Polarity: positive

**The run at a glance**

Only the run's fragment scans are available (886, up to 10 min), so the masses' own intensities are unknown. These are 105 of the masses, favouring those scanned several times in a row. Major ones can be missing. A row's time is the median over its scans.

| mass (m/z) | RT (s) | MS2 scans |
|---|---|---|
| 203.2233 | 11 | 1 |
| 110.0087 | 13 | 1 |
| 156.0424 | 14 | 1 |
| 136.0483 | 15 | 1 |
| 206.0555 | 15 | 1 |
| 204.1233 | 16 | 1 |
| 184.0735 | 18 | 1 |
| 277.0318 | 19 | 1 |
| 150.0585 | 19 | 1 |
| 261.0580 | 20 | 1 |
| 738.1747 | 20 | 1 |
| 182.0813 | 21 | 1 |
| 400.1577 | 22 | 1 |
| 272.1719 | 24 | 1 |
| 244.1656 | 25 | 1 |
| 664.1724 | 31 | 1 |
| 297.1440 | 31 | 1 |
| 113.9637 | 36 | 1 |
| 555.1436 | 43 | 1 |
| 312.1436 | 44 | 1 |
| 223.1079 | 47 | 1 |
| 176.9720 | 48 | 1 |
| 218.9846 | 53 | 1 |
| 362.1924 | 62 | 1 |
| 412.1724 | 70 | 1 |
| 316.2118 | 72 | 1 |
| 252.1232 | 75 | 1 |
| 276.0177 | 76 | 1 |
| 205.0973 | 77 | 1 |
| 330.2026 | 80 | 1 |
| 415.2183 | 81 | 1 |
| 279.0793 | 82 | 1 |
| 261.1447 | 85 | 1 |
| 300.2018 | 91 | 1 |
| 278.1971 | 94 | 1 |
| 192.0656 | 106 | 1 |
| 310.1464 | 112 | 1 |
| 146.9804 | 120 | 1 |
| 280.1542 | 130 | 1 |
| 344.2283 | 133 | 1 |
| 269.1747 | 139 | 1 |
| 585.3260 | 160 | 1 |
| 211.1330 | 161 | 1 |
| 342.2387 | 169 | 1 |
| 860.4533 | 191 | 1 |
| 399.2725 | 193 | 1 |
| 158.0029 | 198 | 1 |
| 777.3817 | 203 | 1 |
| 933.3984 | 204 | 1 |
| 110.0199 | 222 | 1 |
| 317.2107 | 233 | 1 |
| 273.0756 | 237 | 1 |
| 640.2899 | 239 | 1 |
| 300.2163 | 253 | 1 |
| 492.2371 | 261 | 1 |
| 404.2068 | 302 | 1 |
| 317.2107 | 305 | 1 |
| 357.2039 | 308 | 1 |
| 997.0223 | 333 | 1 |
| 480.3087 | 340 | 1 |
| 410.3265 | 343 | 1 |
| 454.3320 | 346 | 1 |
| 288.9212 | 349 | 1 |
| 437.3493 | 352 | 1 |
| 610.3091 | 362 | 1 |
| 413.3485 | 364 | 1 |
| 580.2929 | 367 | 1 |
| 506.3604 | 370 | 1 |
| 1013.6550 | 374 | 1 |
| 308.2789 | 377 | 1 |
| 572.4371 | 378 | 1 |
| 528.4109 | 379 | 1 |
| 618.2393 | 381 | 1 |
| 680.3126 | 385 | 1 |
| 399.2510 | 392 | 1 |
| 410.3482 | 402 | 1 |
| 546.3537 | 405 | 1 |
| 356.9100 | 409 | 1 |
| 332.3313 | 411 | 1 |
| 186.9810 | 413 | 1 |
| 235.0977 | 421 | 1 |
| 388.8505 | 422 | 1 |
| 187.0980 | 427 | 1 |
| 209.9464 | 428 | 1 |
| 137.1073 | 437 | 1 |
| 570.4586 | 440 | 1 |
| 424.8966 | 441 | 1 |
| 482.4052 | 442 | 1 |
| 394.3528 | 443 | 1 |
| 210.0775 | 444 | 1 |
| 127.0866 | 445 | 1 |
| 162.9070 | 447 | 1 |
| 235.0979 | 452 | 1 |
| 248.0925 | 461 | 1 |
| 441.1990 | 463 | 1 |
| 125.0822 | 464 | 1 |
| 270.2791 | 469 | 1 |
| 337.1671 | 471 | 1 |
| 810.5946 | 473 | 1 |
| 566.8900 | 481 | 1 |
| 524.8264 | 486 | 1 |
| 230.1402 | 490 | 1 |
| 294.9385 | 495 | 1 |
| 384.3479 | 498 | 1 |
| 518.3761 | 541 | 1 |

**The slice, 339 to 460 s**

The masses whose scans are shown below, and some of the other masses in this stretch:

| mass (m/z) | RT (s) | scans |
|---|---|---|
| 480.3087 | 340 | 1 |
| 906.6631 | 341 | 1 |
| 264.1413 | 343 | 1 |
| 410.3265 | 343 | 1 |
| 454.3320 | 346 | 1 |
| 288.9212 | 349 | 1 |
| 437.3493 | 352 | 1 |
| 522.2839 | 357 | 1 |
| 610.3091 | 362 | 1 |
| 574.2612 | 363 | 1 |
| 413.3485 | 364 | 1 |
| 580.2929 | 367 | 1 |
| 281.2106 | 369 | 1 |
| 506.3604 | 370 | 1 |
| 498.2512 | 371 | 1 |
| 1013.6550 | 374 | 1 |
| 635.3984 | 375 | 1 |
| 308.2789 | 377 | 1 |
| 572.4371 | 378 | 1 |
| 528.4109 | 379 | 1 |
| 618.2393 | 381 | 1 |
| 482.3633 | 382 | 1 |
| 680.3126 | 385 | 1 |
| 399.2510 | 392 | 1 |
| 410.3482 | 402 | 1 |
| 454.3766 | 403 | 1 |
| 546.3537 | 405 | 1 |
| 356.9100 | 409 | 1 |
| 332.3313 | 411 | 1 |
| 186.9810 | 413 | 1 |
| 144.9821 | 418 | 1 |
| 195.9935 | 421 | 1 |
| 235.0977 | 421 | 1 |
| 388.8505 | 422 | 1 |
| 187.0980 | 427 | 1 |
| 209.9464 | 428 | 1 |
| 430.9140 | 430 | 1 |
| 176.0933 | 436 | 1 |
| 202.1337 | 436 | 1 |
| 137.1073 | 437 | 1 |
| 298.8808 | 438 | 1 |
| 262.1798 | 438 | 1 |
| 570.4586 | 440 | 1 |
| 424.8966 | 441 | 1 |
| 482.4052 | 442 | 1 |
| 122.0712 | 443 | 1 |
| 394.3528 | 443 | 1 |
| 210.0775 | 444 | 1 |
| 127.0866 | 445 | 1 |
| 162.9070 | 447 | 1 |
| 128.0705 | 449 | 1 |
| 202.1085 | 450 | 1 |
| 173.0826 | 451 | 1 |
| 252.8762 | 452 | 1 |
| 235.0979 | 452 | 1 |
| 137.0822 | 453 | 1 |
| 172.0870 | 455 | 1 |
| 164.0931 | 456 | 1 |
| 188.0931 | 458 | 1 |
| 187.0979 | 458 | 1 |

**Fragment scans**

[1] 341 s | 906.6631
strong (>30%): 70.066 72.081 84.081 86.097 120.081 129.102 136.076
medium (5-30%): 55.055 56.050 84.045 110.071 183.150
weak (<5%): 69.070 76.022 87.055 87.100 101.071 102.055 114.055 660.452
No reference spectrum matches. Formula: undetermined. Fragments with one fitting formula: 136.076 C8H10NO+, 129.102 C6H13N2O+, 120.081 C8H10N+, 110.071 C5H8N3+, 86.097 C5H12N+, 84.081 C5H10N+, 84.045 C4H6NO+, 72.081 C4H10N+, 70.066 C4H8N+, 56.050 C3H6N+, 55.055 C4H7+.

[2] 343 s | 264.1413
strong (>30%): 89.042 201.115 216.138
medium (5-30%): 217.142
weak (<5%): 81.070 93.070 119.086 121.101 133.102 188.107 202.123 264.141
Best ion formula, uncertain: C15H22NOS+. Confidence 0.68.
Peak assignments: m/z 89.042 C4H9S+ | m/z 93.070 C7H9+ | m/z 121.101 C9H13+ | m/z 201.115 C13H15NO+• | m/z 216.138 C14H18NO+ | m/z 264.141 C15H22NOS+ precursor

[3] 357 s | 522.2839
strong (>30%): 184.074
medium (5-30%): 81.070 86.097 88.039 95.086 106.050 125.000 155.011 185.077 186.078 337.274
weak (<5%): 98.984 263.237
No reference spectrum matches. Formula: undetermined. Fragments with one fitting formula: 106.050 C3H8NO3+, 95.086 C7H11+, 88.039 C3H6NO2+, 86.097 C5H12N+, 81.070 C6H9+.

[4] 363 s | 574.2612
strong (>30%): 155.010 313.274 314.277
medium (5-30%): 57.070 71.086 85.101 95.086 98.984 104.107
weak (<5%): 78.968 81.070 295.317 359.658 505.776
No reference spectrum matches. Formula: undetermined. Fragments with one fitting formula: 104.107 C5H14NO+, 95.086 C7H11+, 85.101 C6H13+, 71.086 C5H11+, 57.070 C4H9+.

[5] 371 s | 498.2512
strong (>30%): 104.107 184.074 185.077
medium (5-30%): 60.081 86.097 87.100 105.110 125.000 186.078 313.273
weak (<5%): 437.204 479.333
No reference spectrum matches. Formula: undetermined. Fragments with one fitting formula: 104.107 C5H14NO+, 86.097 C5H12N+, 60.081 C3H10N+.

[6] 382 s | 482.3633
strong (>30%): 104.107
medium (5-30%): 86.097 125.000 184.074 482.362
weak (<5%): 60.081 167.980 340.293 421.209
Probably LPC O-16:0, C24H52NO6P, as [M+H]+. Confidence 0.83.
Peak assignments: m/z 60.081 C3H10N+ | m/z 86.097 C5H12N+ | m/z 104.107 C5H14NO+ | m/z 125.000 C2H6O4P+ | m/z 184.074 C5H15NO4P+ | m/z 482.362 C24H53NO6P+ precursor

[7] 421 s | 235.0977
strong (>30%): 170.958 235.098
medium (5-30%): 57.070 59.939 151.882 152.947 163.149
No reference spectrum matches. Formula: undetermined. Fragments with one fitting formula: 57.070 C4H9+.

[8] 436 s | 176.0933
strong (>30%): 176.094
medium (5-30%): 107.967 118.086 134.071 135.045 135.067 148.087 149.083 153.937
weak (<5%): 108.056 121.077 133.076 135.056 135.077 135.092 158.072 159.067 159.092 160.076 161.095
Ion formula C8H10N5+; adduct and structure open.

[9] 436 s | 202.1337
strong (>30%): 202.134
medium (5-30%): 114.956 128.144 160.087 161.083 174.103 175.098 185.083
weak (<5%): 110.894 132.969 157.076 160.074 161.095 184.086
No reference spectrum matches. Formula: undetermined. Mass differences fit C2H4 to 174.103, C3H6 to 160.087, C2H7N to 157.076. Fragments with one fitting formula: 174.103 C10H12N3+, 160.087 C9H10N3+, 157.076 C10H9N2+.

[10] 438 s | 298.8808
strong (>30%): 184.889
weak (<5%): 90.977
Likely inorganic or metal-containing ion. Confidence 0.80.

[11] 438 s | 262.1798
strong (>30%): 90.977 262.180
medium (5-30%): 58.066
Likely inorganic or metal-containing ion. Confidence 0.80.

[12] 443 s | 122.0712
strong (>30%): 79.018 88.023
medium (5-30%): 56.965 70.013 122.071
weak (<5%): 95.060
Best ion formula, uncertain: C6H8N3+. The call may need more than this one scan. Much of the strong signal is not assigned to this ion.

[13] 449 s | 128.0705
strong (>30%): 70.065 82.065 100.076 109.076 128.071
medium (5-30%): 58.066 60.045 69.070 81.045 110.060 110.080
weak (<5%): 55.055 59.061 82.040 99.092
Best ion formula, uncertain: C6H10NO2+. The call may need more than this one scan. Confidence 0.84.
Peak assignments: m/z 58.066 C3H8N+ | m/z 60.045 C2H6NO+ | m/z 69.070 C5H9+ | m/z 70.065 C4H8N+ | m/z 82.065 C5H8N+ | m/z 100.076 C5H10NO+ | m/z 110.060 C6H8NO+ | m/z 128.071 C6H10NO2+ precursor

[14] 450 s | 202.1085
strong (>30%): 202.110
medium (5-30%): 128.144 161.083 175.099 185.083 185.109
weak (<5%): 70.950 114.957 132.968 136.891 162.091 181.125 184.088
Best ion formula, uncertain: C10H12N5+. The call may need more than this one scan.

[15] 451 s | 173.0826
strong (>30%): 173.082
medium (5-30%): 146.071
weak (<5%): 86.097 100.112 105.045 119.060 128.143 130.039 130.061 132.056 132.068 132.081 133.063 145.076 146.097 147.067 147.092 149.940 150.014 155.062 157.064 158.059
Best ion formula, uncertain: C9H9N4+. The call may need more than this one scan.

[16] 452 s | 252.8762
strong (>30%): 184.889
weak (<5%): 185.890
Likely inorganic or metal-containing ion. Confidence 0.80.

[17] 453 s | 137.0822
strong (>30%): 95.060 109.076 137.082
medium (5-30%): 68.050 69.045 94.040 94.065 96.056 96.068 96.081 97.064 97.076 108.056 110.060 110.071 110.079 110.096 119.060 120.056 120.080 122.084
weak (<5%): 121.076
Ion formula C6H9N4+; adduct and structure open. Confidence 1.00.
Peak assignments: m/z 68.050 C4H6N+ | m/z 69.045 C3H5N2+ | m/z 94.040 C4H4N3+ | m/z 95.060 C5H7N2+ | m/z 96.056 C4H6N3+ | m/z 97.076 C5H9N2+ | m/z 108.056 C5H6N3+ | m/z 110.071 C5H8N3+ | m/z 120.056 C6H6N3+ | m/z 137.082 C6H9N4+ precursor

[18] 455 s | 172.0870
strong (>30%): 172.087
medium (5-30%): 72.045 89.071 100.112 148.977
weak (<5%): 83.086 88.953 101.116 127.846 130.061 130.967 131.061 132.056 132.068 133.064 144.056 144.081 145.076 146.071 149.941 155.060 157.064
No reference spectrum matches. Formula: undetermined. Mass differences fit HCN to 145.076. Fragments with one fitting formula: 146.071 C8H8N3+, 145.076 C9H9N2+, 144.081 C10H10N+, 144.056 C8H6N3+, 132.056 C7H6N3+, 131.061 C8H7N2+, 83.086 C6H11+.

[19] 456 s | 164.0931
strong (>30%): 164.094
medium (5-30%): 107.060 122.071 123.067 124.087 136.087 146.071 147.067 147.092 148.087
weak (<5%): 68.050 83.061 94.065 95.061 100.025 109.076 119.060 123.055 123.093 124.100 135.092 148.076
Ion formula C7H10N5+; adduct and structure open. Confidence 0.98.
Peak assignments: m/z 68.050 C4H6N+ | m/z 83.061 C4H7N2+ | m/z 95.061 C5H7N2+ | m/z 107.060 C6H7N2+ | m/z 109.076 C6H9N2+ | m/z 122.071 C6H8N3+ | m/z 123.067 C5H7N4+ | m/z 124.087 C6H10N3+ | m/z 147.067 C7H7N4+ | m/z 164.094 C7H10N5+ precursor

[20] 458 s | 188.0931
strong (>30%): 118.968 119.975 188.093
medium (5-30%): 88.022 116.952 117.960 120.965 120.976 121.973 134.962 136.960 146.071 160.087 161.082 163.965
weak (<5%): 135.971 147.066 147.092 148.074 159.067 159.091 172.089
Best ion formula, uncertain: C9H10N5+. The call may need more than this one scan.

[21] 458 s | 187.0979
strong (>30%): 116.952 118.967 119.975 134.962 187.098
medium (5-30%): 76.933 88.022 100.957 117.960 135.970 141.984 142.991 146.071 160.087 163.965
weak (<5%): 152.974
Likely inorganic or metal-containing ion. Confidence 0.80.

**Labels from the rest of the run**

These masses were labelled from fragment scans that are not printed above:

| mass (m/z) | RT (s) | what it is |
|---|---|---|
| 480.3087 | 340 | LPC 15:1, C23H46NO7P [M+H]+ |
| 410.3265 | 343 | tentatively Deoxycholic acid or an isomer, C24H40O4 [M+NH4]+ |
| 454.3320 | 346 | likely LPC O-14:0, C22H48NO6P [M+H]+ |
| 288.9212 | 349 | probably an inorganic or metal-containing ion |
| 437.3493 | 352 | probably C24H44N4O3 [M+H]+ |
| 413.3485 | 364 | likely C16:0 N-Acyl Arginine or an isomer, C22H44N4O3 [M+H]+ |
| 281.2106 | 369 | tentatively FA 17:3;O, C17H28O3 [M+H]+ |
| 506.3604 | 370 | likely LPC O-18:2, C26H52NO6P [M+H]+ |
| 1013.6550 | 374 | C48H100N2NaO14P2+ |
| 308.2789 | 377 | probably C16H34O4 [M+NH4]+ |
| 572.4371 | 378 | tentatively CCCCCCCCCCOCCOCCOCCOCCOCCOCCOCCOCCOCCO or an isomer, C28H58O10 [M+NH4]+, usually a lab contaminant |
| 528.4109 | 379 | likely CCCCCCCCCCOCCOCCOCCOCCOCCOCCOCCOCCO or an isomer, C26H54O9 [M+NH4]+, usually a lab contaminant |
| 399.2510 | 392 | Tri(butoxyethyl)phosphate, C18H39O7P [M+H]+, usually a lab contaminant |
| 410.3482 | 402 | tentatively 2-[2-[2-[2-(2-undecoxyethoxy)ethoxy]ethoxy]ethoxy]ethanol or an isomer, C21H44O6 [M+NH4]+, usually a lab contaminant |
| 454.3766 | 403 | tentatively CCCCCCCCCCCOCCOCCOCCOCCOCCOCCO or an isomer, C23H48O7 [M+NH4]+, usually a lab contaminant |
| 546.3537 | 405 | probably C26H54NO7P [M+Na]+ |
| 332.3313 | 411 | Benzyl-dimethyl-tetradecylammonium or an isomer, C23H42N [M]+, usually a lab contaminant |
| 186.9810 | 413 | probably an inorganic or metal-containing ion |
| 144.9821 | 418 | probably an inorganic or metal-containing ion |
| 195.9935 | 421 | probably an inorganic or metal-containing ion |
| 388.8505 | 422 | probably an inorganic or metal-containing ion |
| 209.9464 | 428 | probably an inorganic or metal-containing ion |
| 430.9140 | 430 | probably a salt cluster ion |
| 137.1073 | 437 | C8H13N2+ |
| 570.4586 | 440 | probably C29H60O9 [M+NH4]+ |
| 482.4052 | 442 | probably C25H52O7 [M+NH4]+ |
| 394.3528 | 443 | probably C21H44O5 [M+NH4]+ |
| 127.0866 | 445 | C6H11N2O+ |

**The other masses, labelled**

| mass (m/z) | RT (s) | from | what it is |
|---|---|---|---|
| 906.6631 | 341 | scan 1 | unlabelled |
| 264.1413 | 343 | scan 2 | tentatively C15H22NOS+ |
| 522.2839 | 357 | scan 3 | unlabelled |
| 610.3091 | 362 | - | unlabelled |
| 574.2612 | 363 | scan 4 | unlabelled |
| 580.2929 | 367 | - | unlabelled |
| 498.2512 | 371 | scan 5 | unlabelled |
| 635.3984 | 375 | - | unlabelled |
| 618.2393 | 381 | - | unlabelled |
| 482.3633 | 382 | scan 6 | likely LPC O-16:0, C24H52NO6P [M+H]+ |
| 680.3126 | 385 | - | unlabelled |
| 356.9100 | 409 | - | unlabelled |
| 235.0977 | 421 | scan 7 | unlabelled |
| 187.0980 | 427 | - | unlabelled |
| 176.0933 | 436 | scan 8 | probably C8H10N5+ |
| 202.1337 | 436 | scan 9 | unlabelled |
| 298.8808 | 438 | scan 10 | probably an inorganic or metal-containing ion |
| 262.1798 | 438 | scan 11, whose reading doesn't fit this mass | unlabelled |
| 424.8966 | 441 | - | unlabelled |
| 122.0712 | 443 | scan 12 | tentatively C6H8N3+ (the spectrum may be mixed) |
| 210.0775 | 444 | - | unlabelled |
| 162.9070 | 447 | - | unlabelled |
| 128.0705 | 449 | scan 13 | tentatively C6H10NO2+ |
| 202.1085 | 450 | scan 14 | tentatively C10H12N5+ |
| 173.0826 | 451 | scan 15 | tentatively C9H9N4+ |
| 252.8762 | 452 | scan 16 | probably an inorganic or metal-containing ion |
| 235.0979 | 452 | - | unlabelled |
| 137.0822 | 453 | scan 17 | C6H9N4+ |
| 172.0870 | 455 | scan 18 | unlabelled |
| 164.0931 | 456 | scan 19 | C7H10N5+ |
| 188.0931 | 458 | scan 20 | tentatively C9H10N5+ |
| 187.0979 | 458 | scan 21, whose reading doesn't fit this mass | unlabelled |